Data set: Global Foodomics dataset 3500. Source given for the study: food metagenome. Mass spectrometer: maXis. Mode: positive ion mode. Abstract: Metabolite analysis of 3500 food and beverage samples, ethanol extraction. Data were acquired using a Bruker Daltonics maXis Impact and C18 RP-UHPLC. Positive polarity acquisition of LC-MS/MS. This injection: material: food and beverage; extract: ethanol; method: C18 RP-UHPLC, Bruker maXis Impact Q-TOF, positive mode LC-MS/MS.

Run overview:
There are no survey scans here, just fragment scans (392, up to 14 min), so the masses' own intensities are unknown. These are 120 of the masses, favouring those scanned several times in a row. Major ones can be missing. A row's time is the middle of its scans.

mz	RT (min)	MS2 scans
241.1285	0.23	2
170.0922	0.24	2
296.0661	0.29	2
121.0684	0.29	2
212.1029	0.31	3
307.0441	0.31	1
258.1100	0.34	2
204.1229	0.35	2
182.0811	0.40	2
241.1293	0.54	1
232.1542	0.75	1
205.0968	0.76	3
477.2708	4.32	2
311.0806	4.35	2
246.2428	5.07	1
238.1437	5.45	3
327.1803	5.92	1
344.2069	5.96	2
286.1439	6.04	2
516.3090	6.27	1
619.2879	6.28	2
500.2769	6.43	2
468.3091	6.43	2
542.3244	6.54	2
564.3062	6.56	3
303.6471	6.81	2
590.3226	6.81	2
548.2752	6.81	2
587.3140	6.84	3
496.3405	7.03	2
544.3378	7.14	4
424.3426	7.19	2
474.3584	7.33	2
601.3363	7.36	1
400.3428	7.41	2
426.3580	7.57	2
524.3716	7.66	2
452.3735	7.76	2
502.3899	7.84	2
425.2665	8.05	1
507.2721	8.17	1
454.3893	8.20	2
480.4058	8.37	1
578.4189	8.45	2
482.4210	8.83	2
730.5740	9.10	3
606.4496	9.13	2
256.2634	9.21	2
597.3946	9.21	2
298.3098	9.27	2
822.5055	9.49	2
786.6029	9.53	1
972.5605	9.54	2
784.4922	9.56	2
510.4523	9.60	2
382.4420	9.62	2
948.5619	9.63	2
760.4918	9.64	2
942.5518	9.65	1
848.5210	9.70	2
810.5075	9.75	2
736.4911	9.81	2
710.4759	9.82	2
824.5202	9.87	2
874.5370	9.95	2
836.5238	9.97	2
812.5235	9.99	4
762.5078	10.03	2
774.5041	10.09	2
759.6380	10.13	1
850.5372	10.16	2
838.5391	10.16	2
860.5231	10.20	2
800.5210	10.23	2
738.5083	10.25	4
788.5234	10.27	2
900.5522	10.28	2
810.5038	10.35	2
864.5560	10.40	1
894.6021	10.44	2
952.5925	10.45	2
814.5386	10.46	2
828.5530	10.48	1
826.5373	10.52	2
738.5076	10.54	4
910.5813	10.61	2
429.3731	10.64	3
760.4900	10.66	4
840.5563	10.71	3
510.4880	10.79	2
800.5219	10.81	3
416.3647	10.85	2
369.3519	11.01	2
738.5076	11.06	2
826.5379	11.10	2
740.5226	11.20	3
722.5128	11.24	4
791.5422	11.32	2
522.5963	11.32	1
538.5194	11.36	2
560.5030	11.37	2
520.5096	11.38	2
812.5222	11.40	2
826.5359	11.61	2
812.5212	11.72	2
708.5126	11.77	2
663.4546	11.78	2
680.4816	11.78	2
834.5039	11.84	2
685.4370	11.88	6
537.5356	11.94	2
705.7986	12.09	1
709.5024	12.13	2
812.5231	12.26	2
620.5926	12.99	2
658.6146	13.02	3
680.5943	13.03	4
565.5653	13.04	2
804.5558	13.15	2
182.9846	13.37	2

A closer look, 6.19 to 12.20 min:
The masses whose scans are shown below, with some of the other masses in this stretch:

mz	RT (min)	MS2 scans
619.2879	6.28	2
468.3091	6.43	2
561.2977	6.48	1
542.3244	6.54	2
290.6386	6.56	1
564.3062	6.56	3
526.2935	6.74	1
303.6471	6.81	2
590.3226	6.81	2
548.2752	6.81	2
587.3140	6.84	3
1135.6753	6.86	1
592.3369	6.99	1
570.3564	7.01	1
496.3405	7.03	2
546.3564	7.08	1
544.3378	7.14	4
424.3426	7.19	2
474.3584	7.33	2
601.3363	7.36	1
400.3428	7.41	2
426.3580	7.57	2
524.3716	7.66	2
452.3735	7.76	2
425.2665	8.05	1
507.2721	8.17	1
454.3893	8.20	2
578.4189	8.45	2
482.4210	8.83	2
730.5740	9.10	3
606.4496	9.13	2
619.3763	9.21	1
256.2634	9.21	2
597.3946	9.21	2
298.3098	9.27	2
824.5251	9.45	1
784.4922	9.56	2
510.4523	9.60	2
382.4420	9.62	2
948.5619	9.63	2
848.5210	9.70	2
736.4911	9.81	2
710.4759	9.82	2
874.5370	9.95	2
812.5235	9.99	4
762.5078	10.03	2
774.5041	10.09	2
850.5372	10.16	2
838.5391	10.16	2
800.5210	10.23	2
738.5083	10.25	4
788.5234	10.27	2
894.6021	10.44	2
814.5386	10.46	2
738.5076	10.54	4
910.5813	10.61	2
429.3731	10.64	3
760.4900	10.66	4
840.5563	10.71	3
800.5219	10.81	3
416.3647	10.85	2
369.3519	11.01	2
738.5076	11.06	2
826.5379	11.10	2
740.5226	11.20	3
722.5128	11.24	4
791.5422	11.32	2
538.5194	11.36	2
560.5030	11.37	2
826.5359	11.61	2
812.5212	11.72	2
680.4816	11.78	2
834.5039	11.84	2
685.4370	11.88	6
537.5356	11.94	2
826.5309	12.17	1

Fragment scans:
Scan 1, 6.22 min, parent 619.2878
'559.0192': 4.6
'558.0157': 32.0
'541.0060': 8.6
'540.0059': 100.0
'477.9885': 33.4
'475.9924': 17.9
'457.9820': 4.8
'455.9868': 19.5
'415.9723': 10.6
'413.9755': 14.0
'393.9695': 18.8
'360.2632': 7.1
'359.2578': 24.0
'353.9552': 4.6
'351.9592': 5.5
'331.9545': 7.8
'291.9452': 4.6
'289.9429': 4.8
Best ion formula, uncertain: C29H48O12P+. Another ion of the same compound would help confirm this. Much of the strong signal is not assigned to this ion.

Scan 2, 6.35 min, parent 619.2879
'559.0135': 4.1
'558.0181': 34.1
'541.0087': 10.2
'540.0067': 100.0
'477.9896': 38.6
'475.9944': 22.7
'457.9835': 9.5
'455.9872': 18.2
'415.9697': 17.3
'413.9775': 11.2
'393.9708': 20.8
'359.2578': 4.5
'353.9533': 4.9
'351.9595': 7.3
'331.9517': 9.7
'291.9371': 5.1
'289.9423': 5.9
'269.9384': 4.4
Best ion formula, uncertain: C27H49NaO12P+. This scan alone may not settle the call. Much of the strong signal is not assigned to this ion.

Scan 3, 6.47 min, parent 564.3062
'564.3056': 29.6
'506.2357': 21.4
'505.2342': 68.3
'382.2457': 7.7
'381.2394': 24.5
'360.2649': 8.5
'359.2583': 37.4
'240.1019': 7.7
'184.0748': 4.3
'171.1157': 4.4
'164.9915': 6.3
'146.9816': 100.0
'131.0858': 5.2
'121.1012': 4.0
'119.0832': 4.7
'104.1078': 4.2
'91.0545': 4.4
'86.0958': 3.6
Probably LPC 20:5, C28H48NO7P, as [M+Na]+. Estimated probability 0.83.
Annotated peaks: m/z 564.3056 C28H48NNaO7P+ precursor; m/z 505.2342 C25H39NaO7P+ (C3H9N lost); m/z 359.2583 C23H35O3+; m/z 240.1019 C15H14NO2+; m/z 171.1157 C13H15+; m/z 164.9915 C2H7NaO5P+; m/z 146.9816 C2H5NaO4P+; m/z 131.0858 C10H11+; m/z 121.1012 C9H13+; m/z 104.1078 C5H14NO+; m/z 91.0545 C7H7+

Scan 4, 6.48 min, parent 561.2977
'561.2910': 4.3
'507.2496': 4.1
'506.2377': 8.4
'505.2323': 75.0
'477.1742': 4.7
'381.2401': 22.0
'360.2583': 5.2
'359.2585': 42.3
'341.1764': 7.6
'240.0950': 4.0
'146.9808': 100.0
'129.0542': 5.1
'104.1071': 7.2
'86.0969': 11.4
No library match. Formula: undetermined. By mass alone: 104.1071 C5H14NO+, 86.0969 C5H12N+.

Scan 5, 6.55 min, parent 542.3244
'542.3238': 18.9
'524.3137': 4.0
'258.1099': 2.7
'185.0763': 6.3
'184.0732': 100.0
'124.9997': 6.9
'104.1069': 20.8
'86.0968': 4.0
Elutes with scan 3, and the two masses fit one molecule, C28H48NO7P, as [M+Na]+ there and [M+H]+ here. [M+H]+ of LPC 20:5, C28H48NO7P (rule-based lipid annotation).
Annotated peaks: m/z 542.3238 C28H49NO7P+ precursor; m/z 524.3137 C28H47NO6P+ (H2O lost); m/z 124.9997 C2H6O4P+; m/z 104.1069 C5H14NO+; m/z 86.0968 C5H12N+

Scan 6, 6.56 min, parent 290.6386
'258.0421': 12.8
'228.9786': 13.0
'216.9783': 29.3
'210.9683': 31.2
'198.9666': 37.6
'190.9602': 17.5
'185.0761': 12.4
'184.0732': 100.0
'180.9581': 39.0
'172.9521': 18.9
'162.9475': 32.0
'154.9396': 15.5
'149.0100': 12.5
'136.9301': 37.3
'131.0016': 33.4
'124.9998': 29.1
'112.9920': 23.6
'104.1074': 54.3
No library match. Formula: undetermined.

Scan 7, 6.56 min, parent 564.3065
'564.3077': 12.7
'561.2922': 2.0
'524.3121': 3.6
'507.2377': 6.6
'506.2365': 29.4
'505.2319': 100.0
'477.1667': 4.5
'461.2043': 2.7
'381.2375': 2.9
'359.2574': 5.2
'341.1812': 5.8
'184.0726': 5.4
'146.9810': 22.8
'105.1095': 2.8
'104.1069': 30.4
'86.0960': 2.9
Probably LPC 20:5, C28H48NO7P, as [M+Na]+. Estimated probability 0.73.
Annotated peaks: m/z 505.2319 C25H39NaO7P+ (C3H9N lost); m/z 359.2574 C23H35O3+; m/z 146.9810 C2H5NaO4P+; m/z 104.1069 C5H14NO+

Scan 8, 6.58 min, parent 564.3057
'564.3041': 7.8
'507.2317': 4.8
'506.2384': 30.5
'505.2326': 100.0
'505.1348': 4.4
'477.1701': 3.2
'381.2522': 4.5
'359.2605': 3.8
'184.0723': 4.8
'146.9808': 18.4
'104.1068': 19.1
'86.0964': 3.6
Probably LPC 20:5, C28H48NO7P, as [M+Na]+. Estimated probability 0.73.
Annotated peaks: m/z 564.3041 C28H48NNaO7P+ precursor; m/z 505.2326 C25H39NaO7P+ (C3H9N lost); m/z 381.2522 C20H39NaO3P+ (C8H9NO4 lost); m/z 146.9808 C2H5NaO4P+; m/z 104.1068 C5H14NO+

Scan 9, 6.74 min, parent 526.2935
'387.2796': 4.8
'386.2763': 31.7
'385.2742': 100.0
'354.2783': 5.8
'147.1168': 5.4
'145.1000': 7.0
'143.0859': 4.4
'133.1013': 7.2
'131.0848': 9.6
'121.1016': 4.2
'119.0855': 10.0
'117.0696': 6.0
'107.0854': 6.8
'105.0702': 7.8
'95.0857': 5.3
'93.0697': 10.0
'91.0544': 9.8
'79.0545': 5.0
[M+H]+ of LPE 22:6, C27H44NO7P (rule-based lipid annotation).
Annotated peaks: m/z 385.2742 C25H37O3+ (C2H8NO4P lost); m/z 354.2783 C24H36NO+ (C3H9O6P lost); m/z 147.1168 C11H15+; m/z 145.1000 C11H13+; m/z 143.0859 C11H11+; m/z 133.1013 C10H13+; m/z 131.0848 C10H11+; m/z 121.1016 C9H13+; m/z 119.0855 C9H11+; m/z 117.0696 C9H9+; m/z 107.0854 C8H11+; m/z 105.0702 C8H9+; m/z 95.0857 C7H11+; m/z 93.0697 C7H9+; m/z 91.0544 C7H7+; m/z 79.0545 C6H7+

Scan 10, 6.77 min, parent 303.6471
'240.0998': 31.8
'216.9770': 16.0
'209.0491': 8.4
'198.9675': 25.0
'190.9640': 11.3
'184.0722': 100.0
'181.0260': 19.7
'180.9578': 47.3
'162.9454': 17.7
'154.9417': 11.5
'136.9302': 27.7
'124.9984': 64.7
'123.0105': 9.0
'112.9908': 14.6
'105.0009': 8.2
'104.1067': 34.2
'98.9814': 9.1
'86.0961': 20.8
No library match. Formula: undetermined. By mass alone: 86.0961 C5H12N+.

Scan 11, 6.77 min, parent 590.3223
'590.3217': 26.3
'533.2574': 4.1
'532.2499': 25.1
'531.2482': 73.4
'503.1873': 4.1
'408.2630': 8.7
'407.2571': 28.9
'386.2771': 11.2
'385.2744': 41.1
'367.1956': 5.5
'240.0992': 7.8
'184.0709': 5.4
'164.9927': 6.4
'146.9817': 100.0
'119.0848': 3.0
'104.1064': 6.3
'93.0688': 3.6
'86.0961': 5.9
A weak lead: LPC 22:6, C30H50NO7P, [M+Na]+. Estimated probability 0.67.
Annotated peaks: m/z 590.3217 C30H50NNaO7P+ precursor; m/z 531.2482 C27H41NaO7P+ (C3H9N lost); m/z 385.2744 C25H37O3+; m/z 164.9927 C2H7NaO5P+; m/z 146.9817 C2H5NaO4P+; m/z 104.1064 C5H14NO+; m/z 86.0961 C5H12N+

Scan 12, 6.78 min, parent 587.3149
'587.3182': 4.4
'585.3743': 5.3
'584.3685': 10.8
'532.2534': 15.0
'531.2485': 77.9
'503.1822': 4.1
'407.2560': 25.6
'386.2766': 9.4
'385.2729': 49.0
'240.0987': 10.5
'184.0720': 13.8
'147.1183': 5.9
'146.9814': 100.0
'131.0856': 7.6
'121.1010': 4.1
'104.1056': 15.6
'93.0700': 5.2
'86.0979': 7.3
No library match. Formula: undetermined. By mass alone: 131.0856 C10H11+, 93.0700 C7H9+.

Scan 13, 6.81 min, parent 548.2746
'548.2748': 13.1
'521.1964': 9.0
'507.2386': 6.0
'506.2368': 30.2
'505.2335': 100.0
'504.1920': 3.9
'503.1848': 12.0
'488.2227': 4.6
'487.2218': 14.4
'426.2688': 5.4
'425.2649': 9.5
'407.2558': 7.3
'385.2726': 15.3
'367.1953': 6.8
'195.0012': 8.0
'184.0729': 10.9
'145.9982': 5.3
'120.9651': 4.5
Comes out with scan 9, and the two masses fit one molecule, C27H44NO7P, as [M+H]+ there and [M+Na]+ here. So this ion is probably C27H44NNaO7P+.
Annotated peaks: m/z 548.2748 C27H44NNaO7P+ precursor; m/z 505.2335 C25H39NaO7P+ (C2H5N lost); m/z 487.2218 C25H37NaO6P+ (C2H7NO lost); m/z 145.9982 C2H6NNaO3P+

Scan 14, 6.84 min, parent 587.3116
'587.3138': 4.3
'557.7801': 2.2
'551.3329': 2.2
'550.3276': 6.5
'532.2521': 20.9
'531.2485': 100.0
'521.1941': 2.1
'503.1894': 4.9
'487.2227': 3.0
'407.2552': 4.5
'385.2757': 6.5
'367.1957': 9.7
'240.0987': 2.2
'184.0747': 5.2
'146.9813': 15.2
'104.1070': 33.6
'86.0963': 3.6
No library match. Formula: undetermined. Losses from the precursor: C4H8 to 531.2485. By mass alone: 104.1070 C5H14NO+. Commonly read as 104.1070 (choline), though other structures fit.

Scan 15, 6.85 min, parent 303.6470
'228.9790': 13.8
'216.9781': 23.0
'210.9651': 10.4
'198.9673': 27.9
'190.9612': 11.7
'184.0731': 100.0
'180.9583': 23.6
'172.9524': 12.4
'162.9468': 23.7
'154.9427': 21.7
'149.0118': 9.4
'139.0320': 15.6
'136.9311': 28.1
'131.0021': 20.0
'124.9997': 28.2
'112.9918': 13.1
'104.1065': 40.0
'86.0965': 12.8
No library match. Formula: undetermined. By mass alone: 86.0965 C5H12N+.

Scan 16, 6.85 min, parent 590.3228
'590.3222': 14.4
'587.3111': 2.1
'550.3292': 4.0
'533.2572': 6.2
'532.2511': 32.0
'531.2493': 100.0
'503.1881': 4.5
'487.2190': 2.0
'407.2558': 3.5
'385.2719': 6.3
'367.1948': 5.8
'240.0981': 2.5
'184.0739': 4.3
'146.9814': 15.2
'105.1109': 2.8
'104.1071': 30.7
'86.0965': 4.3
A weak lead: LPC 22:6, C30H50NO7P, [M+Na]+. Estimated probability 0.62.
Annotated peaks: m/z 550.3292 C30H49NO6P+ (HNaO lost); m/z 531.2493 C27H41NaO7P+ (C3H9N lost); m/z 146.9814 C2H5NaO4P+; m/z 104.1071 C5H14NO+; m/z 86.0965 C5H12N+

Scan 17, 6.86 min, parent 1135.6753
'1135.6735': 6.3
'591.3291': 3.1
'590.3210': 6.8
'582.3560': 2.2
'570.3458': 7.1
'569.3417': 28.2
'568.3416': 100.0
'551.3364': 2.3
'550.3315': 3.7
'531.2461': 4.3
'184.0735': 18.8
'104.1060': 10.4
Comes out with scan 11, and the two masses fit one molecule, C30H50NO7P, as [M+Na]+ there and [2M+H]+ here. So this ion is probably C60H101N2O14P2+.

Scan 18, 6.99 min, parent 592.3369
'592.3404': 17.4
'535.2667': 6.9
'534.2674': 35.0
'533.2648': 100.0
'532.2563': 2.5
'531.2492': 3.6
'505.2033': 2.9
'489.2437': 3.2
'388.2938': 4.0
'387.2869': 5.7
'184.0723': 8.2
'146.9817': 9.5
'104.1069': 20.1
A weak lead: LPC 22:5, C30H52NO7P, [M+Na]+. Estimated probability 0.55.
Annotated peaks: m/z 592.3404 C30H52NNaO7P+ precursor; m/z 533.2648 C27H43NaO7P+ (C3H9N lost); m/z 387.2869 C23H40NaO3+; m/z 146.9817 C2H5NaO4P+; m/z 104.1069 C5H14NO+

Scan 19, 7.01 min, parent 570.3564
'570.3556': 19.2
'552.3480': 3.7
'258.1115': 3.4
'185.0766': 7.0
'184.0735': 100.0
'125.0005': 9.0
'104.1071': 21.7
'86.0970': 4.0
Comes out with scan 18, and the two masses fit one molecule, C30H52NO7P, as [M+Na]+ there and [M+H]+ here. Level 3: LPC 22:5 | C30H52NO7P | [M+H]+. The chain is known only by its carbons and double bonds.
Annotated peaks: m/z 570.3556 C30H53NO7P+ precursor; m/z 125.0005 C2H6O4P+; m/z 104.1071 C5H14NO+

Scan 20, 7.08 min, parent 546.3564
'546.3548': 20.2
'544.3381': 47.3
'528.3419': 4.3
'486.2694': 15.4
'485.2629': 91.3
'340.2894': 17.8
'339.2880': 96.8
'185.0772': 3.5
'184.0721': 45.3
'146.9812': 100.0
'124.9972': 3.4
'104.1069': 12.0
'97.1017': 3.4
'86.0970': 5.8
The ion is C28H53NO7P+.

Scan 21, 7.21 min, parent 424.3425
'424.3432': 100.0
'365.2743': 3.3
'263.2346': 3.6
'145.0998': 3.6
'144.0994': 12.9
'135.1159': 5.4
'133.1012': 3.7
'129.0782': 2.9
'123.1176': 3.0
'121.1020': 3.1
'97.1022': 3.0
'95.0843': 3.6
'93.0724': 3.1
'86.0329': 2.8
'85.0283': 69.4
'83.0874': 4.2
The ion is C25H46NO4+. This scan alone may not settle the call. Estimated probability 0.98.
Annotated peaks: m/z 424.3432 C25H46NO4+ precursor; m/z 135.1159 C10H15+; m/z 133.1012 C10H13+; m/z 123.1176 C9H15+; m/z 121.1020 C9H13+; m/z 85.0283 C4H5O2+

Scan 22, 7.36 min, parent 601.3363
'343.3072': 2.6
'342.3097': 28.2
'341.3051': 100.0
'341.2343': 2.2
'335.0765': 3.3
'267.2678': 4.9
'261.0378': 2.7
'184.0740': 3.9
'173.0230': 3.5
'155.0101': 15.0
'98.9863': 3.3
Probably LPI 18:0, C27H53O12P, as [M+H]+. Estimated probability 0.78.
Annotated peaks: m/z 341.3051 C21H41O3+; m/z 267.2678 C18H35O+; m/z 155.0101 C3H8O5P+

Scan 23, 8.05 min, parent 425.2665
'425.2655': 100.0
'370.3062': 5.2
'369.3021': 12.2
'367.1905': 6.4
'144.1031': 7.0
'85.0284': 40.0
C20H42O7P+; most likely C20H41O7P as [M+H]+. No structure assigned. This scan alone may not settle the call. Estimated probability 0.73.
Annotated peaks: m/z 425.2655 C20H42O7P+ precursor; m/z 85.0284 C4H5O2+
Chance of each structure for C20H41O7P [M+H]+: CCCCCCCCCCCCCCCC(=O)OCC(O)COP(=O)(O)OC, p=31%; CCCCCCCCCC(=O)OC(CCCCCC)COP(=O)(O)OCCO, p=3%; something else, p=66%

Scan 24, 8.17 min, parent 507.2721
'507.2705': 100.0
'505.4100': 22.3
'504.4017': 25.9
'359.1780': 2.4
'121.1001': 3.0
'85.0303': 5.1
The ion is C29H40NaO6+. Another ion of the same compound would help confirm this.

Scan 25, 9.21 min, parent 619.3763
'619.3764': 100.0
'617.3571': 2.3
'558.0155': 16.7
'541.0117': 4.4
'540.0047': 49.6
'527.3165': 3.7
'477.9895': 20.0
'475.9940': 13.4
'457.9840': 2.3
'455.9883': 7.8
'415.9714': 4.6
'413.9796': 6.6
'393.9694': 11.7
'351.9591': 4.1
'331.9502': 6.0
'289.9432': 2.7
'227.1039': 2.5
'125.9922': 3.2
The ion is C40H52NaO4+. Another ion of the same compound would help confirm this. Much of the strong signal is not assigned to this ion.

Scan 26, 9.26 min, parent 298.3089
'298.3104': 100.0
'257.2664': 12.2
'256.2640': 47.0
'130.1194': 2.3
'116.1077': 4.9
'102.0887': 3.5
C19H40NO+; most likely C19H39NO as [M+H]+. No structure assigned. This scan alone may not settle the call. Estimated probability 0.91.
Annotated peaks: m/z 298.3104 C19H40NO+ precursor; m/z 256.2640 C16H34NO+ (C3H6 lost); m/z 116.1077 C6H14NO+ (C13H26 lost)
Chance of each structure for C19H39NO [M+H]+: Hexadecanoic acid propylamide, CCCCCCCCCCCCCCCC(=O)NCCC, p=10%; something else, p=90%

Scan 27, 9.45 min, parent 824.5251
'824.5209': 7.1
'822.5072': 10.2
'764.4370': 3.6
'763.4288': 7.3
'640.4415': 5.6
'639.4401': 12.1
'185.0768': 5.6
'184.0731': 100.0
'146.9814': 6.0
Best ion formula, uncertain: C46H76NNaO8P+. Estimated probability 0.87.
Annotated peaks: m/z 824.5209 C46H76NNaO8P+ precursor; m/z 146.9814 C2H5NaO4P+

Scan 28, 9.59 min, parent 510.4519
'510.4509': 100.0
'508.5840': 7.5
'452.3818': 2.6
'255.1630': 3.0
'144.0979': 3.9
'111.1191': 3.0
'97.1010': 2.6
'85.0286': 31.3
Best ion formula, uncertain: C31H60NO4+. This scan alone may not settle the call. Estimated probability 0.87.
Annotated peaks: m/z 510.4509 C31H60NO4+ precursor; m/z 97.1010 C7H13+; m/z 85.0286 C4H5O2+

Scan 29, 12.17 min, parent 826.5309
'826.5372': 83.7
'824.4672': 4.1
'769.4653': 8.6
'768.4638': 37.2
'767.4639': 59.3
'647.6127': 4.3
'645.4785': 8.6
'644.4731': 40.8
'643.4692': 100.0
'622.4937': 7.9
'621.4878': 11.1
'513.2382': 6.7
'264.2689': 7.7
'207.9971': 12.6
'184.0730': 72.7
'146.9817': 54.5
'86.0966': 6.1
A weak lead: PC 38:7, C46H78NO8P, [M+Na]+. Another ion of the same compound would help confirm this. Estimated probability 0.64.
Annotated peaks: m/z 826.5372 C46H78NNaO8P+ precursor; m/z 767.4639 C43H69NaO8P+ (C3H9N lost); m/z 513.2382 C27H39NaO6P+; m/z 264.2689 C18H34N+; m/z 207.9971 C3H8NNaO6P+; m/z 146.9817 C2H5NaO4P+; m/z 86.0966 C5H12N+

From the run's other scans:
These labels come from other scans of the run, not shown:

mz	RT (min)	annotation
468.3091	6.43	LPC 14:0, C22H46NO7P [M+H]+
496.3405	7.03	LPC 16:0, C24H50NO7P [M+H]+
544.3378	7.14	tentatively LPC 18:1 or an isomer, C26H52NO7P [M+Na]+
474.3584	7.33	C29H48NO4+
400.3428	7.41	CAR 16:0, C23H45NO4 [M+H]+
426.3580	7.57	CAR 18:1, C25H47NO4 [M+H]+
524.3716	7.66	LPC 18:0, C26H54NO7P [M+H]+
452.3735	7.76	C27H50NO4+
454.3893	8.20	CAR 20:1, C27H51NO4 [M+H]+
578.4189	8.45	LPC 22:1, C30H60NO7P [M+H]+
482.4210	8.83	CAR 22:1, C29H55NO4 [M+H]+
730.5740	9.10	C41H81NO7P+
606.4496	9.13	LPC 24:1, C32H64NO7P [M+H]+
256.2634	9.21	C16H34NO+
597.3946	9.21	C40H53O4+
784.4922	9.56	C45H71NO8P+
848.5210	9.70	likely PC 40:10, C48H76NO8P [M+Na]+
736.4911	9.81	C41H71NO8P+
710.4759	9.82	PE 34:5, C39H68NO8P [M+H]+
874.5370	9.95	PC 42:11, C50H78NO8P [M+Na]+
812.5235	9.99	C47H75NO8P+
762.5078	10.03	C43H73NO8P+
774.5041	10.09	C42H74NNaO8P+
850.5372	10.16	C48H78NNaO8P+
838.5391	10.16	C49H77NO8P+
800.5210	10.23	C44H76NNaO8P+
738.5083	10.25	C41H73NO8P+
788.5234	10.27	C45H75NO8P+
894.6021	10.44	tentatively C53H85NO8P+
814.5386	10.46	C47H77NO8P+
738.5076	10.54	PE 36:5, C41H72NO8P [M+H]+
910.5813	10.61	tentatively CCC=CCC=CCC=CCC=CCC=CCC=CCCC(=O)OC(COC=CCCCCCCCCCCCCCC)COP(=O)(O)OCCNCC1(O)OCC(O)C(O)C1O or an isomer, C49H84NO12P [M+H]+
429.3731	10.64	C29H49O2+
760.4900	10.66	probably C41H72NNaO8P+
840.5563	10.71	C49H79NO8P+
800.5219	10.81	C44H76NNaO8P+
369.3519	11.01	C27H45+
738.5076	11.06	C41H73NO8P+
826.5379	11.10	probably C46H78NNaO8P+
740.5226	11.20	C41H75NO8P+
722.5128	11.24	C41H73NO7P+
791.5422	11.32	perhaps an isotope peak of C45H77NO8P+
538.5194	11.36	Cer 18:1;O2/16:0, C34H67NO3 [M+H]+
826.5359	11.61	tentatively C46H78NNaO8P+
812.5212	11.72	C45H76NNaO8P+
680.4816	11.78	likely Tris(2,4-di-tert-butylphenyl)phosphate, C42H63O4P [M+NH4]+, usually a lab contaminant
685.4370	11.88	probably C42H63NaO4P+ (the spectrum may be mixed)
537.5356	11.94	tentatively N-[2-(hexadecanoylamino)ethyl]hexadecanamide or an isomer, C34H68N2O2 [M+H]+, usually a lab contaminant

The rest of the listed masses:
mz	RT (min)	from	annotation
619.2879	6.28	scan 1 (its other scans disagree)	tentatively C29H48O12P+ (the spectrum may be mixed)
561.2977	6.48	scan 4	unassigned
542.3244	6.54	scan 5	LPC 20:5, C28H48NO7P [M+H]+
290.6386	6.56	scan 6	unassigned
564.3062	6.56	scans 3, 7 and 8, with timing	probably [M+Na]+ of the molecule that gives 542.3244 (LPC 20:5)
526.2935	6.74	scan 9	LPE 22:6, C27H44NO7P [M+H]+
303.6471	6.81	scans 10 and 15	unassigned
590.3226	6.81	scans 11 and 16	tentatively LPC 22:6, C30H50NO7P [M+Na]+
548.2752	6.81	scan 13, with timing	probably [M+Na]+ of the molecule that gives 526.2935 (LPE 22:6)
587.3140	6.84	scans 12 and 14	unassigned
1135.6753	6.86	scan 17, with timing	probably [2M+H]+ of the molecule that gives 590.3226 (tentatively LPC 22:6)
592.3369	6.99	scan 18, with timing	probably [M+Na]+ of the molecule that gives 570.3564 (LPC 22:5)
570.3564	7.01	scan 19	LPC 22:5, C30H52NO7P [M+H]+
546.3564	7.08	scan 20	probably C28H53NO7P+
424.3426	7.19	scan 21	probably C25H46NO4+
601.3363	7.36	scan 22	likely LPI 18:0, C27H53O12P [M+H]+
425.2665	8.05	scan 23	probably C20H41O7P [M+H]+
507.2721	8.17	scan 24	probably C29H40NaO6+
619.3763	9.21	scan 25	probably C40H52NaO4+ (the spectrum may be mixed)
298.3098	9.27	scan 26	probably C19H39NO [M+H]+
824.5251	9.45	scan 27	tentatively C46H76NNaO8P+
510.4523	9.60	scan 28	tentatively C31H60NO4+
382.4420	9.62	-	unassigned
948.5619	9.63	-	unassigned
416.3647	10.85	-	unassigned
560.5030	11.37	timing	probably [M+Na]+ of the molecule that gives 538.5194 (Cer 18:1;O2/16:0)
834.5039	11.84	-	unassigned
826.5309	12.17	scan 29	tentatively PC 38:7, C46H78NO8P [M+Na]+

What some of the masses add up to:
- At 6.54 min, 2 masses probably come from one molecule, LPC 20:5 (C28H48NO7P): 542.3244 [M+H]+ and 564.3062 [M+Na]+.
- At 6.74 min, 2 masses probably come from one molecule, LPE 22:6 (C27H44NO7P): 526.2935 [M+H]+ and 548.2752 [M+Na]+.
- At 6.81 min, 2 masses probably come from one molecule, tentatively LPC 22:6 (C30H50NO7P): 590.3226 [M+Na]+ and 1135.6753 [2M+H]+.
- At 7.01 min, 2 masses probably come from one molecule, LPC 22:5 (C30H52NO7P): 570.3564 [M+H]+ and 592.3369 [M+Na]+.
- At 11.36 min, 2 masses probably come from one molecule, Cer 18:1;O2/16:0 (C34H67NO3): 538.5194 [M+H]+ and 560.5030 [M+Na]+.